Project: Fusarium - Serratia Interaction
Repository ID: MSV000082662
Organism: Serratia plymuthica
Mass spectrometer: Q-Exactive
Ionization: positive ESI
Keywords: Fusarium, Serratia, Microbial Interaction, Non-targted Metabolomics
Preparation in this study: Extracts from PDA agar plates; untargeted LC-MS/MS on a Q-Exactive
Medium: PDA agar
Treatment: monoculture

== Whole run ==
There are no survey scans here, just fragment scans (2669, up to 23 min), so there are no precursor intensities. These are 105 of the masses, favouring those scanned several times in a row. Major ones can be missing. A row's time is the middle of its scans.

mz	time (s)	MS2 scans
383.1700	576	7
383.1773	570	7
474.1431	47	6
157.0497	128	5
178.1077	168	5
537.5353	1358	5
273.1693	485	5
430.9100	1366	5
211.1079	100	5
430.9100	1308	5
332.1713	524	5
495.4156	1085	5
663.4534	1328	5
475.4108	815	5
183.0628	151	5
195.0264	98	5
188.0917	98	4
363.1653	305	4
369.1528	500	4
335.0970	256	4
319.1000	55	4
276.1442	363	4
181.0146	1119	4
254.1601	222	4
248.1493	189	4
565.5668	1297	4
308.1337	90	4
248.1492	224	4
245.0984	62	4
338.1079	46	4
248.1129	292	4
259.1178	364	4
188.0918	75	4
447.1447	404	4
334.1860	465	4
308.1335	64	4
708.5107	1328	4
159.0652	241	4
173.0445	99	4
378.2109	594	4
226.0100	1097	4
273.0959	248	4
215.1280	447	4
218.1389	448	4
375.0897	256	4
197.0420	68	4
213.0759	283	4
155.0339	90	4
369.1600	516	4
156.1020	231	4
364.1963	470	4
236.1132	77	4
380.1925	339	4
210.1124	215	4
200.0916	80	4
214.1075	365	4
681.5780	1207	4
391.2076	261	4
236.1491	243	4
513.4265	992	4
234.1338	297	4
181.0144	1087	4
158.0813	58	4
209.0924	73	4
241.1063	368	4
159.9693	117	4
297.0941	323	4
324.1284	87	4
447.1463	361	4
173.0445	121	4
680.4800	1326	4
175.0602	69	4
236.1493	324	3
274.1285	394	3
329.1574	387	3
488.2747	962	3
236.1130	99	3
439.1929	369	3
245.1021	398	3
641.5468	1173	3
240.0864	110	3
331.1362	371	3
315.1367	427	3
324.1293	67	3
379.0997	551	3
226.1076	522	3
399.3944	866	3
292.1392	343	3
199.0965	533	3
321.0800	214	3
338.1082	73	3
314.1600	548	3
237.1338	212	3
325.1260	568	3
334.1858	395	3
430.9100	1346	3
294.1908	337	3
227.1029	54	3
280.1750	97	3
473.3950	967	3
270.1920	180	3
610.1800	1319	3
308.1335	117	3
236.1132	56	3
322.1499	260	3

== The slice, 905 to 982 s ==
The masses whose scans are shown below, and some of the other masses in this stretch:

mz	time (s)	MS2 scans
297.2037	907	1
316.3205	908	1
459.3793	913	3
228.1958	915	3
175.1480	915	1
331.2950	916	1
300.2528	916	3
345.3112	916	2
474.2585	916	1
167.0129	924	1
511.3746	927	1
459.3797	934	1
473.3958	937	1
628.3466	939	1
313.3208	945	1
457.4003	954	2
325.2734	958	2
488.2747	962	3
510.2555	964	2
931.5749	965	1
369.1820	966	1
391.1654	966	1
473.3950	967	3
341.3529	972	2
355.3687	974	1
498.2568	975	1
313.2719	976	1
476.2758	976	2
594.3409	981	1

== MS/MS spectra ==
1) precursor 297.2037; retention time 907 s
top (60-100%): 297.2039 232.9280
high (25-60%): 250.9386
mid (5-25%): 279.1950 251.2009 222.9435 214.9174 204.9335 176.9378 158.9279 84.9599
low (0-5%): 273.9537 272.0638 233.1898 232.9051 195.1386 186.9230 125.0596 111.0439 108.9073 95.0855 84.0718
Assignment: Reads as inorganic or metal-containing ion. Estimated probability 0.80.

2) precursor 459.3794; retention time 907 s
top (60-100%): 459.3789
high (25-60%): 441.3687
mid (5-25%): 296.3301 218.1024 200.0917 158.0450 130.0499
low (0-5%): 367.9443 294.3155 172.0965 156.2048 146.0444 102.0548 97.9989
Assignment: Fragment formulas: 441.3687 C25H49N2O4+, 218.1024 C9H16NO5+. C25H51N2O5+; most likely C25H50N2O5 as [M+H]+. No structure assigned. Estimated probability 0.93.

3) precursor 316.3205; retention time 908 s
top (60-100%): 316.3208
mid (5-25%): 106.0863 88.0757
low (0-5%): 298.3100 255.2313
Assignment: Best ion formula, uncertain: C19H42NO2+. This scan alone may not settle the call. Estimated probability 0.86.

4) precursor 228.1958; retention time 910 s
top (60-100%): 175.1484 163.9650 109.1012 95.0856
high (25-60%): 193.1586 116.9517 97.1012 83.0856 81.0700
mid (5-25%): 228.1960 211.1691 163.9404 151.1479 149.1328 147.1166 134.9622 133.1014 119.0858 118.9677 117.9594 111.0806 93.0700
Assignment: Assigned ions: 175.1484 C13H19+, 95.0856 C7H11+. The ion is C13H26NO2+. Estimated probability 0.99.

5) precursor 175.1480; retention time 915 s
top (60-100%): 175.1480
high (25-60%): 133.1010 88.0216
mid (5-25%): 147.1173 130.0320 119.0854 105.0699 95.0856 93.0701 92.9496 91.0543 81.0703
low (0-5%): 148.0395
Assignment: Neutral losses: C2H4 to 147.1173, C3H6 to 133.1010, C4H8 to 119.0854. Fragments: 147.1173 C11H15+, 133.1010 C10H13+, 119.0854 C9H11+. The ion is C13H19+. May be an in-source fragment. Estimated probability 1.00.

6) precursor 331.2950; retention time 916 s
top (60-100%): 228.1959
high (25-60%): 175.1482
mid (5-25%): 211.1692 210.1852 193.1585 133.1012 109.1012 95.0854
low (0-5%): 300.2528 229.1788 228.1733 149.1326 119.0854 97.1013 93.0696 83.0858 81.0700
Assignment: Fragments with one fitting formula: 109.1012 C8H13+, 95.0854 C7H11+. Candidate ion formulas, none certain: C18H39N2O3+ 0.22.

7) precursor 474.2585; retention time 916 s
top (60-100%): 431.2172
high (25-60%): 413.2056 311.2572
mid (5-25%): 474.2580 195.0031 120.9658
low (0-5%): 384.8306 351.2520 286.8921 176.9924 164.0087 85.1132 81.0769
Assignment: Assigned product ions: 431.2172 C19H37NaO7P+, 413.2056 C19H35NaO6P+, 195.0031 C3H9NaO6P+. A weak lead: LPE 16:1, C21H42NO7P, [M+Na]+. Estimated probability 0.52.

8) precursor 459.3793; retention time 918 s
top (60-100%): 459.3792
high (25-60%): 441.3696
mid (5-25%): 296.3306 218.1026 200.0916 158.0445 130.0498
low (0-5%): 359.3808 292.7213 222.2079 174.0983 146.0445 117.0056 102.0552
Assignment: Fragment formulas: 441.3696 C25H49N2O4+, 296.3306 C20H42N+, 218.1026 C9H16NO5+, 158.0445 C6H8NO4+. C25H51N2O5+; most likely C25H50N2O5 as [M+H]+. No structure assigned. Estimated probability 0.93.

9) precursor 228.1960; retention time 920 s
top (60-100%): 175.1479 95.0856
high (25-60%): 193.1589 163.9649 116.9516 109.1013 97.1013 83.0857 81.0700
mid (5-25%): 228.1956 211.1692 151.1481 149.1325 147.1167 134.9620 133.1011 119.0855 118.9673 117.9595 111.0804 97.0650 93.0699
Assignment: Fragment formulas: 175.1479 C13H19+, 109.1013 C8H13+, 95.0856 C7H11+, 81.0700 C6H9+. The ion is C13H26NO2+. Estimated probability 0.99.

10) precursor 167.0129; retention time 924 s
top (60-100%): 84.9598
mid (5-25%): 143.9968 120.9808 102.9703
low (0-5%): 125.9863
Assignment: Reads as inorganic or metal-containing ion. Estimated probability 0.80.

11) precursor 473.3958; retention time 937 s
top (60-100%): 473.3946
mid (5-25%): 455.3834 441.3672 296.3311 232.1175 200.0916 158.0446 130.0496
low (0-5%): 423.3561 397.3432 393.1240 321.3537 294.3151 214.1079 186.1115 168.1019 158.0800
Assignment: Neutral losses: H2O to 455.3834. Fragment formulas: 455.3834 C26H51N2O4+, 441.3672 C25H49N2O4+, 296.3311 C20H42N+, 232.1175 C10H18NO5+. C26H53N2O5+; most likely C26H52N2O5 as [M+H]+. No structure assigned. Estimated probability 0.81.

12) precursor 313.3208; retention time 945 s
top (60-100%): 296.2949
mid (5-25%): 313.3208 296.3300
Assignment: Neutral losses: NH3 to 296.2949. C19H41N2O+; most likely C19H40N2O as [M+H]+. No structure assigned. Estimated probability 0.72.

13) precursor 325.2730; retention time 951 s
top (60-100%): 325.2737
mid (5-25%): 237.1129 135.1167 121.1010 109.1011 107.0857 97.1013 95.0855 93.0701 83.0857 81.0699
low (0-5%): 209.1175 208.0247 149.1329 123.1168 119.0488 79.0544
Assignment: Fragments: 95.0855 C7H11+, 83.0857 C6H11+. C20H37O3+; most likely C20H38O4 as [M+H-H2O]+. No structure assigned. Estimated probability 0.85.

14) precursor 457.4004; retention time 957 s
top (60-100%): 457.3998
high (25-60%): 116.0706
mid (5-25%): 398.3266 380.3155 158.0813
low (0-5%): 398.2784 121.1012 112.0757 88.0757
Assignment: Assigned ions: 398.3266 C23H44NO4+, 158.0813 C7H12NO3+, 116.0706 C5H10NO2+. The ion is C26H53N2O4+. Estimated probability 0.99.

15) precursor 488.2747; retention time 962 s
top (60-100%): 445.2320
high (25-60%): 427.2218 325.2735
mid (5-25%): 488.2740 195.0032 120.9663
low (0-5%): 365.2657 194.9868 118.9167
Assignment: Assigned ions: 445.2320 C20H39NaO7P+, 427.2218 C20H37NaO6P+, 325.2735 C20H37O3+. C22H44NNaO7P+; most likely C22H44NO7P as [M+Na]+. No structure assigned. Estimated probability 0.99.

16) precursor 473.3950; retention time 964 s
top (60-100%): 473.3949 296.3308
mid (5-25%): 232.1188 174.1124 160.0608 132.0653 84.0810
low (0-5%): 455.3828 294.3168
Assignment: Assigned product ions: 296.3308 C20H42N+, 232.1188 C10H18NO5+. C26H53N2O5+; most likely C26H52N2O5 as [M+H]+. No structure assigned. Estimated probability 0.85.

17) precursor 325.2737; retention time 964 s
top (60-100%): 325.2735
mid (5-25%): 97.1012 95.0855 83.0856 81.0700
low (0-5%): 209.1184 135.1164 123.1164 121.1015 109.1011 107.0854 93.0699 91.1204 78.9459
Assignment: Fragments: 95.0855 C7H11+, 83.0856 C6H11+, 81.0700 C6H9+. The ion is C20H37O3+. Estimated probability 0.99.

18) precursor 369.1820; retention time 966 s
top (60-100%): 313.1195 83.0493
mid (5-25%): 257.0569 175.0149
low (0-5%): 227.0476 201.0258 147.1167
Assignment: Neutral losses: C4H8 to 313.1195. Assigned ions: 313.1195 C17H17N2O4+, 257.0569 C13H9N2O4+, 83.0493 C5H7O+. Best ion formula, uncertain: C21H25N2O4+. Estimated probability 0.73.

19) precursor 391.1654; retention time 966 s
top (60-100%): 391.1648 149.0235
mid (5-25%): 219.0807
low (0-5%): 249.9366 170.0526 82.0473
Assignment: Fragments: 219.0807 C16H11O+, 149.0235 C8H5O3+. C23H23N2O4+; most likely C23H22N2O4 as [M+H]+. No structure assigned. Estimated probability 0.72.
Possible structures for C23H22N2O4 [M+H]+ (probability):
  O=C(NCC(c1ccco1)N1CCc2ccccc2C1)c1ccc2c(c1)OCO2: 37%
  not listed: 63%

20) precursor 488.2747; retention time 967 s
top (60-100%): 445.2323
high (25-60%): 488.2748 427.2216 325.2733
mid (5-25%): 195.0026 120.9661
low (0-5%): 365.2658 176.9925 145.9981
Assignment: Fragment formulas: 445.2323 C20H39NaO7P+, 325.2733 C20H37O3+. C22H44NNaO7P+; most likely C22H44NO7P as [M+Na]+. No structure assigned. Estimated probability 0.99.

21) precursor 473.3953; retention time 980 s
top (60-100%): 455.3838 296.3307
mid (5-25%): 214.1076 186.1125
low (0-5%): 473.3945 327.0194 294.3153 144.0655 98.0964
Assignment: C26H53N2O5+; most likely C26H52N2O5 as [M+H]+. No structure assigned. Estimated probability 0.70.

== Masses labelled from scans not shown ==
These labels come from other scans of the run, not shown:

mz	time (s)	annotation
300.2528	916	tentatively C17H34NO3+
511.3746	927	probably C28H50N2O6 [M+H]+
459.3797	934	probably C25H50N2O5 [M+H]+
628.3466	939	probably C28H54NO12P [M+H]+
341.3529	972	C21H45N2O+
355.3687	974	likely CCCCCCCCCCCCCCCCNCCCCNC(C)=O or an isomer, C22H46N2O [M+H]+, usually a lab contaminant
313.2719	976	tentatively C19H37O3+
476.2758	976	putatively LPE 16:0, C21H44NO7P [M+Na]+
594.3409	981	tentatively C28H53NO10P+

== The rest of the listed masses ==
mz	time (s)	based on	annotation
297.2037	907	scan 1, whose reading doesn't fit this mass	unknown
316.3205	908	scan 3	tentatively C19H42NO2+
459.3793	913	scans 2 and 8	probably C25H50N2O5 [M+H]+
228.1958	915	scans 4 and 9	C13H26NO2+
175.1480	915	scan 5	C13H19+
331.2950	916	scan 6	unknown
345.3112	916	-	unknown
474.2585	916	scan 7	tentatively LPE 16:1, C21H42NO7P [M+Na]+
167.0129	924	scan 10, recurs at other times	probably an inorganic or metal-containing ion (perhaps background, or a peak's tail)
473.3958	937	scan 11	probably C26H52N2O5 [M+H]+
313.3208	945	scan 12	probably C19H40N2O [M+H]+
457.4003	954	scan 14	C26H53N2O4+
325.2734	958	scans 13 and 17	probably C20H38O4 [M+H-H2O]+
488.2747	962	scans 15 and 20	probably C22H44NO7P [M+Na]+
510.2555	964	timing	probably [M+2Na-H]+ of the molecule that gives 488.2747 (C22H44NO7P)
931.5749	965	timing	probably [2M+H]+ of the molecule that gives 488.2747 (C22H44NO7P)
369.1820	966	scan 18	tentatively C21H25N2O4+
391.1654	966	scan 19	probably C23H22N2O4 [M+H]+
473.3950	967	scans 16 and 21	probably C26H52N2O5 [M+H]+
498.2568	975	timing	probably [M+2Na-H]+ of the molecule that gives 476.2758 (putatively LPE 16:0)

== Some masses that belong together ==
- At 962 s, 3 masses probably come from one molecule, C22H44NO7P: 488.2747 [M+Na]+, 510.2555 [M+2Na-H]+ and 931.5749 [2M+H]+.
- At 976 s, 2 masses probably come from one molecule, putatively LPE 16:0 (C21H44NO7P): 476.2758 [M+Na]+ and 498.2568 [M+2Na-H]+.